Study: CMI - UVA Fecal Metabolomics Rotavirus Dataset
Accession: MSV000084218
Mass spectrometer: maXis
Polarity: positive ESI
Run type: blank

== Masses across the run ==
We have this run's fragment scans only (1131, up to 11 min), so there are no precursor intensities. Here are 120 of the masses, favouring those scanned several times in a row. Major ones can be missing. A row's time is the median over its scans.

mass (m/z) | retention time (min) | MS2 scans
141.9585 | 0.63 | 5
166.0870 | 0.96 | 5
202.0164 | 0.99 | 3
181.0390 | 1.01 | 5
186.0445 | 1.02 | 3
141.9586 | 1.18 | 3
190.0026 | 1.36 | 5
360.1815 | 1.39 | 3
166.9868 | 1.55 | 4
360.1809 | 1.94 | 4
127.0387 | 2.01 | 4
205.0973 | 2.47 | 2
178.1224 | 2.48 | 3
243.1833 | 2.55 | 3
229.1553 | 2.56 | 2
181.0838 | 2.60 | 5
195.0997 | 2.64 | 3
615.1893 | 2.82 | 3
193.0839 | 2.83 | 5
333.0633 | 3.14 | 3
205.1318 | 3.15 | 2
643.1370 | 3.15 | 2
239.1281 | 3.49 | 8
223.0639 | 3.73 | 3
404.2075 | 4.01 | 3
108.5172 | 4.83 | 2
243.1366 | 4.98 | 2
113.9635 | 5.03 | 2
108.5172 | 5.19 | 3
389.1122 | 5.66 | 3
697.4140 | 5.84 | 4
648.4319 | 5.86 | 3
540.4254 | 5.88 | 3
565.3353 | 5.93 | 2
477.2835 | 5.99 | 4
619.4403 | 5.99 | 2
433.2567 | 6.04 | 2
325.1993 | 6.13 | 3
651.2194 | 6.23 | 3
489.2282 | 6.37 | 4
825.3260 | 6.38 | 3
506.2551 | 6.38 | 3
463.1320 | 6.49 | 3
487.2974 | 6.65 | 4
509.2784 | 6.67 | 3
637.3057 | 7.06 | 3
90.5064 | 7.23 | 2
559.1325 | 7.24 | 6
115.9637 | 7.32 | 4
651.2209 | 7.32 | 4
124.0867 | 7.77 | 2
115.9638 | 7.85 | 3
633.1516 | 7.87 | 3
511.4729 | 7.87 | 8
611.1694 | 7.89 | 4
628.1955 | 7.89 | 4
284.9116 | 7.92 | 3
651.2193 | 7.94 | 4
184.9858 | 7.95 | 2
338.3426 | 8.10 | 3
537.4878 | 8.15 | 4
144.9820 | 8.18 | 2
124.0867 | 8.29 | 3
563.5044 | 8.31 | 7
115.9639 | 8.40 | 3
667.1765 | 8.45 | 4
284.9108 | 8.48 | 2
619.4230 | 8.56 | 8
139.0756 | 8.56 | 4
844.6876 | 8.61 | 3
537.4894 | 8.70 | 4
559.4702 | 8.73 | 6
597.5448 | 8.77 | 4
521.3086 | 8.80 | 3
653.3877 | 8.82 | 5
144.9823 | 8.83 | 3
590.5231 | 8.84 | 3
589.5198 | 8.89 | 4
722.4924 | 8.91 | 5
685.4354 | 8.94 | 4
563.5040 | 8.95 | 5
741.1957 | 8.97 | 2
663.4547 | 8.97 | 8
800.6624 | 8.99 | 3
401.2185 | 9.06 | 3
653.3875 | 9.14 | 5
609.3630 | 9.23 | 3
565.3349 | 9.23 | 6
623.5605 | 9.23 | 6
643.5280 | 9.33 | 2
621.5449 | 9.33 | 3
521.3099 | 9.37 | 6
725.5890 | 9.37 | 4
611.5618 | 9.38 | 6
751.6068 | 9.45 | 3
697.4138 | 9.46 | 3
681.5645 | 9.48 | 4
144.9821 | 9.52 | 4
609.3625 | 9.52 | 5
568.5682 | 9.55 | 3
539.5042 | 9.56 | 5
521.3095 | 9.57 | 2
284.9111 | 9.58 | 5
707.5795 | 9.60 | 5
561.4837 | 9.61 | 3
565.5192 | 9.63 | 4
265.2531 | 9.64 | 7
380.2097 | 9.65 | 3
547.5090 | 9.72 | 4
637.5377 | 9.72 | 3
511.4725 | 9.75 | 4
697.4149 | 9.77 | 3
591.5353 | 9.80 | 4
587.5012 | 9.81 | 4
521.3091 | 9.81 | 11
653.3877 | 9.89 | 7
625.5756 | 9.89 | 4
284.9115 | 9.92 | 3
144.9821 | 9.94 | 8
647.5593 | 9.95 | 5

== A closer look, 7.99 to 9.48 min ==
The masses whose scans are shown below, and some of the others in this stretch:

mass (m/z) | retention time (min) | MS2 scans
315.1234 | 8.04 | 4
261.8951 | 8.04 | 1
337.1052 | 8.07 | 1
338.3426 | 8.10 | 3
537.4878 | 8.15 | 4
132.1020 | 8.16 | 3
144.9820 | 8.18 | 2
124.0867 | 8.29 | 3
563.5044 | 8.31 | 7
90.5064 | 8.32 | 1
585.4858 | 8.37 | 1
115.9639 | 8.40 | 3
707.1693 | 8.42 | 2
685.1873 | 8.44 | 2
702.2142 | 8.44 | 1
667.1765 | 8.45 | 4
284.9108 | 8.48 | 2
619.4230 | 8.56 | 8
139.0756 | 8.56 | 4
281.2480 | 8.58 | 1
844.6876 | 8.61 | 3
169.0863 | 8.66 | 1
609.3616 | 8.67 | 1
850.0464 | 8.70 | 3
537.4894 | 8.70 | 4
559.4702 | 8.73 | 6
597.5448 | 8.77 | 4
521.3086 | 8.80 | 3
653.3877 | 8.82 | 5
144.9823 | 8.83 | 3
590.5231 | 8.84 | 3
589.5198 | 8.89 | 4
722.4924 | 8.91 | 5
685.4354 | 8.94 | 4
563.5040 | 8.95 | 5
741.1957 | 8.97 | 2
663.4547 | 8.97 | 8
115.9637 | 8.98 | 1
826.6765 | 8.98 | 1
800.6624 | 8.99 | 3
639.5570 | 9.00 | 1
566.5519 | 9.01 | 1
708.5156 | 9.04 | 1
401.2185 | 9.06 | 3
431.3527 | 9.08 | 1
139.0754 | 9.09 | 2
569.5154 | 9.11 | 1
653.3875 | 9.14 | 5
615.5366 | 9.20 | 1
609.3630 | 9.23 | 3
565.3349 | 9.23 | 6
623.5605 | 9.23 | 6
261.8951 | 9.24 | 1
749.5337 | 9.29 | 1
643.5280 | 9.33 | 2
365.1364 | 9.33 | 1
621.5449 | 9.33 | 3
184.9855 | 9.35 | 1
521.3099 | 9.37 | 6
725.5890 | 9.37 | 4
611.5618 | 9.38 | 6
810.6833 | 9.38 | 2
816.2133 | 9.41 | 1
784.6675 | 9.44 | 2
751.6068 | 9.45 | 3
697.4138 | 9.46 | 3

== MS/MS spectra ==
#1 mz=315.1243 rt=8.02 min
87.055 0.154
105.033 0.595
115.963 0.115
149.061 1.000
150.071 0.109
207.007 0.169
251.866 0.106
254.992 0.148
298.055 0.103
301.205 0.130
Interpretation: Likely Diethylene glycol dibenzoate, O=C(OCCOCCOC(=O)c1ccccc1)c1ccccc1 (C18H18O5, [M+H]+).
Structure candidates for C18H18O5 [M+H]+, most likely first: 81% Diethylene glycol dibenzoate, O=C(OCCOCCOC(=O)c1ccccc1)c1ccccc1 | 19% something else
Peak assignments: 149.061 C9H9O2+ (piece *CCOC(=O)c1ccccc1) | 105.033 C7H5O+ benzoyl

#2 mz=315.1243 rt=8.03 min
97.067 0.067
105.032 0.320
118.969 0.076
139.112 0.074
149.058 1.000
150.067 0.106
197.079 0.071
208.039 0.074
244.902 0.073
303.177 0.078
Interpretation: Ion formula C18H19O5+; adduct and structure open. This scan alone may not settle the call.

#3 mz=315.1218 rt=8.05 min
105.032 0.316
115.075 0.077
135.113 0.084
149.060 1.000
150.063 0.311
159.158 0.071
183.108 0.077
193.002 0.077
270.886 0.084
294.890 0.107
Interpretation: Likely Diethylene glycol dibenzoate, O=C(OCCOCCOC(=O)c1ccccc1)c1ccccc1 (C18H18O5, [M+H]+). This scan alone may not settle the call.
Structure candidates for C18H18O5 [M+H]+, most likely first: 71% Diethylene glycol dibenzoate, O=C(OCCOCCOC(=O)c1ccccc1)c1ccccc1 | 29% something else
Peak assignments: 149.060 C9H9O2+ (piece *CCOC(=O)c1ccccc1) | 115.075 C6H11O2+

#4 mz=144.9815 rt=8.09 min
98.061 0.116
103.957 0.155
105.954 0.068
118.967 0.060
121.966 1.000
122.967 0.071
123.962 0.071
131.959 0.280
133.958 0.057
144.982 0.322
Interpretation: Likely inorganic or metal-containing ion.

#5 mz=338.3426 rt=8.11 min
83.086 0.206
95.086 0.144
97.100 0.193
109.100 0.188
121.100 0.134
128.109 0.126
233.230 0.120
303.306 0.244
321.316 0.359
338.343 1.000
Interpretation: Ion formula C22H44NO+; adduct and structure open. This scan alone may not settle the call.

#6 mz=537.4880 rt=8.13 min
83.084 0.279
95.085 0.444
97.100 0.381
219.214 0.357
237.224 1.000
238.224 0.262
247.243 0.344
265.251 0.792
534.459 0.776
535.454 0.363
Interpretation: Ion formula probably C34H65O4+.

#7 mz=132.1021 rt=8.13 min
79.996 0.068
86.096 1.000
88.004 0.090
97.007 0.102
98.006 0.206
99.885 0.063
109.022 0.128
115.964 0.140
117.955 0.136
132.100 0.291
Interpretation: Tentatively Leucine, CC(C)CC(N)C(=O)O or a related isomer (C6H13NO2, [M+H]+). Likely class: Carboxylic acids and derivatives.
Peak assignments: 86.096 C5H12N+ loss of CH2O2

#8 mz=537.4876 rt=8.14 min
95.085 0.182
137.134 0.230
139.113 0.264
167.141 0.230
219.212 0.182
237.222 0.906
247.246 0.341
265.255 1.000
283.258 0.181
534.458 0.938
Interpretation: Ion formula probably C34H65O4+. This scan alone may not settle the call.

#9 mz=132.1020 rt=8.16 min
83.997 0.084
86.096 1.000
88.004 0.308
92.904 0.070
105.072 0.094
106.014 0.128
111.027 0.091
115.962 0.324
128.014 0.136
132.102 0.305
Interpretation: Ion C6H14NO2+, likely [M+H]+ of C6H13NO2; structure open. Likely class: Carboxylic acids and derivatives. This scan alone may not settle the call.
Structure candidates for C6H13NO2 [M+H]+, most likely first: 16% Leucine, CC(C)CC(N)C(=O)O | 4% Isoleucine, CCC(C)C(N)C(=O)O | 80% something else
Peak assignments: 132.102 precursor | 86.096 C5H12N+ loss of CH2O2

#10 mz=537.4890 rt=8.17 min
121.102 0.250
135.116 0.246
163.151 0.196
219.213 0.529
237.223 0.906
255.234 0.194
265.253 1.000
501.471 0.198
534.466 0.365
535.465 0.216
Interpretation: Ion formula C34H65O4+; adduct and structure open. This scan alone may not settle the call.

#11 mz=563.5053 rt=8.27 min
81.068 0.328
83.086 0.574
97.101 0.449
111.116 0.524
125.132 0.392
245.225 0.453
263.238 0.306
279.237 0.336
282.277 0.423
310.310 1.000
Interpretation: Ion formula probably C36H67O4+. This scan alone may not settle the call.

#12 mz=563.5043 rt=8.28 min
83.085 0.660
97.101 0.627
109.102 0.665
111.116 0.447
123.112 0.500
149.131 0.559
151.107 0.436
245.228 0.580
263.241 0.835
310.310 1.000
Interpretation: Ion formula probably C36H67O4+. This scan alone may not settle the call. Much of the strong signal is not assigned to this ion.

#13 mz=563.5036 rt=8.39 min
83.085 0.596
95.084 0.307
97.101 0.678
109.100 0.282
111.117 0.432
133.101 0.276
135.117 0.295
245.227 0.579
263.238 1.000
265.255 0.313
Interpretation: Ion formula C36H67O4+; adduct and structure open. Likely class: Fatty Acyls.
Peak assignments: 263.238 C18H31O+ | 245.227 C18H29+ | 135.117 C10H15+ | 133.101 C10H13+ | 111.117 C8H15+ | 97.101 C7H13+

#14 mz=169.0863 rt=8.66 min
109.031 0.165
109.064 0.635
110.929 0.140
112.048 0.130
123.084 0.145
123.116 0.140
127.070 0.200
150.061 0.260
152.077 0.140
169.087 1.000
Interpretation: Ion formula probably C9H13O3+. The call may need more than this one scan.

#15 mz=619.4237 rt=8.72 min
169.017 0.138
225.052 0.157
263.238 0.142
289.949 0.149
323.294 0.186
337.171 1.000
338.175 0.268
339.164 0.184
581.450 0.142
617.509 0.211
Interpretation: Unassigned.

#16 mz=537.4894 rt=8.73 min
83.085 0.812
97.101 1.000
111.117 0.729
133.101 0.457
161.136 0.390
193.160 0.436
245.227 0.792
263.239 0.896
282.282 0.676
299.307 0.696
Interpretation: Ion formula probably C34H65O4+. Likely class: Fatty Acyls.
Peak assignments: 263.239 C18H31O+ | 245.227 C18H29+ | 133.101 C10H13+ | 111.117 C8H15+ | 97.101 C7H13+ | 83.085 C6H11+

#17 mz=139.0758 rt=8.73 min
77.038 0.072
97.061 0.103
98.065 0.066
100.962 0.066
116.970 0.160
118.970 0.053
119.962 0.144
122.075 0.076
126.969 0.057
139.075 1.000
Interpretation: Ion C8H11O2+, likely [M+H]+ of C8H10O2; structure open.

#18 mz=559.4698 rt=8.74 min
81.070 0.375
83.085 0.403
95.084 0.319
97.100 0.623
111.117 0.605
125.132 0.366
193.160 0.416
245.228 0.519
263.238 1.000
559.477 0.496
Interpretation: Ion C34H64NaO4+, likely [M+Na]+ of C34H64O4; structure open. Another ion of the same compound would help confirm this.
Peak assignments: 559.477 precursor | 263.238 C18H31O+ | 245.228 C18H29+ | 193.160 C13H21O+ | 125.132 C9H17+ | 111.117 C8H15+ | 83.085 C6H11+ | 81.070 C6H9+

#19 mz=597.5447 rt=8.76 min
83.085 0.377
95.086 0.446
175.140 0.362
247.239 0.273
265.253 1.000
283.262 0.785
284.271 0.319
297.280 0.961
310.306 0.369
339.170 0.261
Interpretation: Ion formula probably C37H73O5+. This scan alone may not settle the call.

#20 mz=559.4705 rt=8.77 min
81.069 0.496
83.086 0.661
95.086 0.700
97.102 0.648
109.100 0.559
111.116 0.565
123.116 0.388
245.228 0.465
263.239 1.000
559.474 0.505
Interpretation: Ion C34H64NaO4+, likely [M+Na]+ of C34H64O4; structure open. Another ion of the same compound would help confirm this.
Peak assignments: 559.474 precursor | 263.239 C18H31O+ | 245.228 C18H29+ | 123.116 C9H15+ | 111.116 C8H15+ | 109.100 C8H13+ | 97.102 C7H13+ | 95.086 C7H11+ | 83.086 C6H11+ | 81.069 C6H9+

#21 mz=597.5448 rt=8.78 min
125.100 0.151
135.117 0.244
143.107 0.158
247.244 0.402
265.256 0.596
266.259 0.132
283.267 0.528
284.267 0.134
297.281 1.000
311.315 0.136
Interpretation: Ion C37H73O5+, likely [M+H]+ of C37H72O5; structure open.

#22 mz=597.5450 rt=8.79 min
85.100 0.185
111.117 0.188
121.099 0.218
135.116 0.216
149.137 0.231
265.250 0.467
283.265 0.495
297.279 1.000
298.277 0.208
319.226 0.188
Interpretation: Ion formula probably C37H73O5+. This scan alone may not settle the call.

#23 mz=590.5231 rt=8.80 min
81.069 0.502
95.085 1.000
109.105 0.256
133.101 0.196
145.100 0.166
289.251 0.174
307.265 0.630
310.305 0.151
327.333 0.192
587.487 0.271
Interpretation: Ion formula probably C38H69O4+. The selected precursor is its M+1 isotope peak.

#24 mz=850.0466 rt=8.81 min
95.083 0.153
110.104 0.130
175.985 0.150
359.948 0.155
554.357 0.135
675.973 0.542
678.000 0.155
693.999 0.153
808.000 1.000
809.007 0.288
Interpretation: Precursor loses C3H6 to 808.000.

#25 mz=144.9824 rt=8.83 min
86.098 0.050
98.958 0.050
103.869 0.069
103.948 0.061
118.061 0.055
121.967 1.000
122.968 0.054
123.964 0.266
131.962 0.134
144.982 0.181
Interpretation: Likely inorganic or metal-containing ion.

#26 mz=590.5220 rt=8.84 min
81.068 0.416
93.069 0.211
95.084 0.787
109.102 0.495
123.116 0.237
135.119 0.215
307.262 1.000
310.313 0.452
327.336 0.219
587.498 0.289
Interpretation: Low-mass fragments fit 109.102 C8H13+.

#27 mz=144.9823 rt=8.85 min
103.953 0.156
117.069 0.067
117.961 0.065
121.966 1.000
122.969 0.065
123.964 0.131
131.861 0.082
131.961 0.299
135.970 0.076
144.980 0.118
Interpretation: Likely inorganic or metal-containing ion.

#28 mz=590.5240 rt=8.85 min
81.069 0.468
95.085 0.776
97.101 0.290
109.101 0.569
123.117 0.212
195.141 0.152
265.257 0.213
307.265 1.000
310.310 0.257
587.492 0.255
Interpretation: Low-mass fragments fit 123.117 C9H15+, 109.101 C8H13+, 97.101 C7H13+, 81.069 C6H9+.

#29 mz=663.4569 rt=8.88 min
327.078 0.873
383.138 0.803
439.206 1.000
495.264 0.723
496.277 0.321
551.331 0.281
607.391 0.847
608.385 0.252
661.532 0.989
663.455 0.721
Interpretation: Ion formula C42H64O4P+; adduct and structure open. This scan alone may not settle the call.
Structure candidates for C42H63O4P [M+H]+, most likely first: 13% Tris(2,4-di-tert-butylphenyl)phosphate, CC(C)(C)c1ccc(OP(=O)(Oc2ccc(C(C)(C)C)cc2C(C)(C)C)Oc2ccc(C(C)(C)C)cc2C(C)(C)C)c(C(C)(C)C)c1 | 87% something else
Peak assignments: 663.455 precursor | 607.391 C38H56O4P+ loss of C4H8 | 551.331 C34H48O4P+ | 496.277 C30H41O4P+• | 439.206 C26H32O4P+ | 327.078 C18H16O4P+

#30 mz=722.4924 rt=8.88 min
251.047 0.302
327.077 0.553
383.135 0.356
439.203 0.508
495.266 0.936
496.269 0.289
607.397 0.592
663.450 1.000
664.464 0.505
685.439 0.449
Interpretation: Ion formula probably C44H69NO5P+.
Peak assignments: 664.464 C42H65O4P+• | 495.266 C30H40O4P+ | 439.203 C26H32O4P+ | 327.077 C18H16O4P+ | 251.047 C12H12O4P+

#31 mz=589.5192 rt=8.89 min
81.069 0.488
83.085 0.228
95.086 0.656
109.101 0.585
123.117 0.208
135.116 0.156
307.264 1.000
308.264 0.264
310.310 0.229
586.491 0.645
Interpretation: Ion formula C38H69O4+; adduct and structure open.
Peak assignments: 307.264 C20H35O2+ | 123.117 C9H15+ | 109.101 C8H13+ | 95.086 C7H11+ | 83.085 C6H11+ | 81.069 C6H9+

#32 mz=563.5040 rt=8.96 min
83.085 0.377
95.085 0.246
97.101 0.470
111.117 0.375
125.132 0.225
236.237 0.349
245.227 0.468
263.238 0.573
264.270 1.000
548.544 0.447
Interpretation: Ion formula probably C36H67O4+. This scan alone may not settle the call.

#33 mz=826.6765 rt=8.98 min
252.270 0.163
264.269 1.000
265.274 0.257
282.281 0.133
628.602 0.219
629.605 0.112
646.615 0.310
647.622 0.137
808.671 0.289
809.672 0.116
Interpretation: Lipid HexCer 42:2;O3 (C48H91NO9, [M+H]+); chains and positions are not fixed.
Peak assignments: 808.671 C48H90NO8+ loss of H2O | 646.615 C42H80NO3+ | 629.605 C46H77+ | 282.281 C18H36NO+ | 264.269 C18H34N+ | 252.270 C17H34N+

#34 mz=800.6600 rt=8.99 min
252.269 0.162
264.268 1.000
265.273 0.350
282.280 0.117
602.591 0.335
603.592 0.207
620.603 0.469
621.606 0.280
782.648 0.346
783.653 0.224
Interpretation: Ion C46H90NO9+, likely [M+H]+ of C46H89NO9; structure open.
Peak assignments: 782.648 C46H88NO8+ loss of H2O | 602.591 C40H76NO2+ | 282.280 C18H36NO+ | 264.268 C18H34N+ | 252.269 C17H34N+

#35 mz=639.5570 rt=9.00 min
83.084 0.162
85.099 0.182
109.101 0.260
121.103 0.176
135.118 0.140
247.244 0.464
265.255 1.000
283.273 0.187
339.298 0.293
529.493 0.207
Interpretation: Ion formula C39H75O6+; adduct and structure open. Much of the strong signal is not assigned to this ion.

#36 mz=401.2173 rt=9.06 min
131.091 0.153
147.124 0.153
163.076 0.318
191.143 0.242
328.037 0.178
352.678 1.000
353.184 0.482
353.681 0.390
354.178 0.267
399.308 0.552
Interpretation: Low-mass fragments fit 147.124 C5H15N4O+.

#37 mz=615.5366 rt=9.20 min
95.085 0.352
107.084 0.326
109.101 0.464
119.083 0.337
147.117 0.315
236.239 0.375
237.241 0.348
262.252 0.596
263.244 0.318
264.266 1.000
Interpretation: Ion formula probably C40H71O4+. Much of the strong signal is not assigned to this ion.

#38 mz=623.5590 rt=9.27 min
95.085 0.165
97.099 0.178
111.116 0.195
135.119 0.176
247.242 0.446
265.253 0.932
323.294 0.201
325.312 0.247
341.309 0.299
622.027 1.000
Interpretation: Ion formula C39H75O5+; adduct and structure open. This scan alone may not settle the call.
Peak assignments: 325.312 C21H41O2+ | 323.294 C21H39O2+ | 265.253 C18H33O+ | 247.242 C18H31+ | 95.085 C7H11+

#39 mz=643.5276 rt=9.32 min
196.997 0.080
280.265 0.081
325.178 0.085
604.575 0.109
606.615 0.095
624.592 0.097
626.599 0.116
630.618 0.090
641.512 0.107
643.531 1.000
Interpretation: Ion formula probably C39H72NaO5+. Another ion of the same compound would help confirm this.

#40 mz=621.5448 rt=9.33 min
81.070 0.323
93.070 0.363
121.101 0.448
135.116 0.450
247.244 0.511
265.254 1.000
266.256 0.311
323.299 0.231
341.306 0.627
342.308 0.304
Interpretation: Ion C39H73O5+, likely [M+H]+ of C39H72O5; structure open.

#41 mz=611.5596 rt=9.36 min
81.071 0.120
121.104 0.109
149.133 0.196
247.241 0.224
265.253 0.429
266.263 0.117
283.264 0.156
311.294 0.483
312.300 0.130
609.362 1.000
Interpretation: Low-mass fragments fit 149.133 C11H17+.

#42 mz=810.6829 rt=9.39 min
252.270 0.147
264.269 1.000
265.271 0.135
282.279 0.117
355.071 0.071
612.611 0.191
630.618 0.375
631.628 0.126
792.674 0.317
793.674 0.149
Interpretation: [M+H]+ of HexCer 18:1;O2/24:1, C48H91NO8 (rule-based lipid annotation).
Peak assignments: 792.674 C48H90NO7+ loss of H2O | 630.618 C42H80NO2+ | 612.611 C42H78NO+ | 282.279 C18H36NO+ | 264.269 C18H34N+ | 252.270 C17H34N+

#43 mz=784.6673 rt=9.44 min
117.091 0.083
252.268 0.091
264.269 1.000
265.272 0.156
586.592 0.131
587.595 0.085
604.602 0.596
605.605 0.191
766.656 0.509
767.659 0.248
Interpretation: [M+H]+ of HexCer 18:1;O2/22:0, C46H89NO8 (rule-based lipid annotation).
Peak assignments: 766.656 C46H88NO7+ loss of H2O | 604.602 C40H78NO2+ | 586.592 C40H76NO+ | 264.269 C18H34N+ | 117.091 C6H13O2+

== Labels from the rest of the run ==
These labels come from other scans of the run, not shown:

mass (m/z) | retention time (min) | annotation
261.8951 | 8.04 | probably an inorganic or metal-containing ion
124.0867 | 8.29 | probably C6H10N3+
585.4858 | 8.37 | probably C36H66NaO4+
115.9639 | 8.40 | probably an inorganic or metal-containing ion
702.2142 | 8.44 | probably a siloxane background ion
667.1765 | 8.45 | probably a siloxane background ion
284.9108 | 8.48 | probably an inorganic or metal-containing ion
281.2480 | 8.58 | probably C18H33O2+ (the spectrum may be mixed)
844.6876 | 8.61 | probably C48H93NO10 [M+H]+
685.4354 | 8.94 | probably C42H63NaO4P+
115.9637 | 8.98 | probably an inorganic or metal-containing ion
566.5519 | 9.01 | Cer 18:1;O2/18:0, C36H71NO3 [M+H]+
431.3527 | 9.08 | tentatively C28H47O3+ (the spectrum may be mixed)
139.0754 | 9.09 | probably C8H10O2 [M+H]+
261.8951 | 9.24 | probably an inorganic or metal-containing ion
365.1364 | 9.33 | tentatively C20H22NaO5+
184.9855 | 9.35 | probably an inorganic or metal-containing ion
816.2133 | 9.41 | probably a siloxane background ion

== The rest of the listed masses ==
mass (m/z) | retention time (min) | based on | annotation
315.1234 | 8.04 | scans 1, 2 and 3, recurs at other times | likely Diethylene glycol dibenzoate, C18H18O5 [M+H]+, usually a lab contaminant (perhaps background, or a peak's tail)
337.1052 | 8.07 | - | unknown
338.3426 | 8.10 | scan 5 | probably C22H44NO+
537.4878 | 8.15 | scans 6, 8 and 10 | tentatively C34H65O4+
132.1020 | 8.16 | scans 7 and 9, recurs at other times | tentatively Leucine or an isomer, C6H13NO2 [M+H]+ (perhaps background, or a peak's tail)
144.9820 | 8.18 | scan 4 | probably an inorganic or metal-containing ion
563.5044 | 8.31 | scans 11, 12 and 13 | tentatively C36H67O4+
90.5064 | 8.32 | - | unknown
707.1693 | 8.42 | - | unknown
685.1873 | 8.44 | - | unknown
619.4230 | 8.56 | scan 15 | unknown
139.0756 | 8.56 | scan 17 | probably C8H10O2 [M+H]+
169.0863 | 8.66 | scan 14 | tentatively C9H13O3+
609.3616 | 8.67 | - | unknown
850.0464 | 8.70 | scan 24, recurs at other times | unknown (perhaps background, or a peak's tail)
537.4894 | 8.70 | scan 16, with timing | probably [M+H]+ of the molecule that gives 559.4702 (C34H64O4)
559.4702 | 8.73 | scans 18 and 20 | probably C34H64O4 [M+Na]+
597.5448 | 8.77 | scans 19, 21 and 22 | probably C37H72O5 [M+H]+
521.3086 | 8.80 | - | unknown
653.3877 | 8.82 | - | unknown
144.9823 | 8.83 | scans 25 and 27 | probably an inorganic or metal-containing ion
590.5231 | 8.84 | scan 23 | perhaps an isotope peak of C38H69O4+
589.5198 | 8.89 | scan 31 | C38H69O4+
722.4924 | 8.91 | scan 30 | tentatively C44H69NO5P+
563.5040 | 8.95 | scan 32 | tentatively C36H67O4+
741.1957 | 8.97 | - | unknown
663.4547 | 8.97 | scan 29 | probably C42H64O4P+
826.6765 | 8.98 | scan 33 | HexCer 42:2;O3, C48H91NO9 [M+H]+
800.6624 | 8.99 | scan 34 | probably C46H89NO9 [M+H]+
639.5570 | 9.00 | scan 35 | probably C39H75O6+ (the spectrum may be mixed)
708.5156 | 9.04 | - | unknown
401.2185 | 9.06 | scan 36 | unknown
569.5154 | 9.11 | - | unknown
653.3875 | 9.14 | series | probably an ethoxylated polymer, one of a series 44.026 Da apart in neutral mass
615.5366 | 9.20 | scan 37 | tentatively C40H71O4+ (the spectrum may be mixed)
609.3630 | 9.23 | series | probably an ethoxylated polymer, one of a series 44.026 Da apart in neutral mass
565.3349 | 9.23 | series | probably an ethoxylated polymer, one of a series 44.026 Da apart in neutral mass
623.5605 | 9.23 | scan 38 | probably C39H75O5+
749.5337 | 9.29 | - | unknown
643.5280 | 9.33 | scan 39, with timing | probably [M+Na]+ of the molecule that gives 621.5449 (C39H72O5)
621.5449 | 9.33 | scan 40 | probably C39H72O5 [M+H]+
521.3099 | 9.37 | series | probably an ethoxylated polymer, one of a series 44.026 Da apart in neutral mass
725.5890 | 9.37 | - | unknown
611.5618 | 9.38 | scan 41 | unknown
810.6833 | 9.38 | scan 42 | HexCer 18:1;O2/24:1, C48H91NO8 [M+H]+
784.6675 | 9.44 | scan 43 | HexCer 18:1;O2/22:0, C46H89NO8 [M+H]+
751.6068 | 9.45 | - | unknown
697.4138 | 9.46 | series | probably an ethoxylated polymer, one of a series 44.026 Da apart in neutral mass

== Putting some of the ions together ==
- At 8.73 min, 2 masses probably come from one molecule, C34H64O4: 559.4702 [M+Na]+ and 537.4894 [M+H]+.
- At 9.33 min, 2 masses probably come from one molecule, C39H72O5: 621.5449 [M+H]+ and 643.5280 [M+Na]+.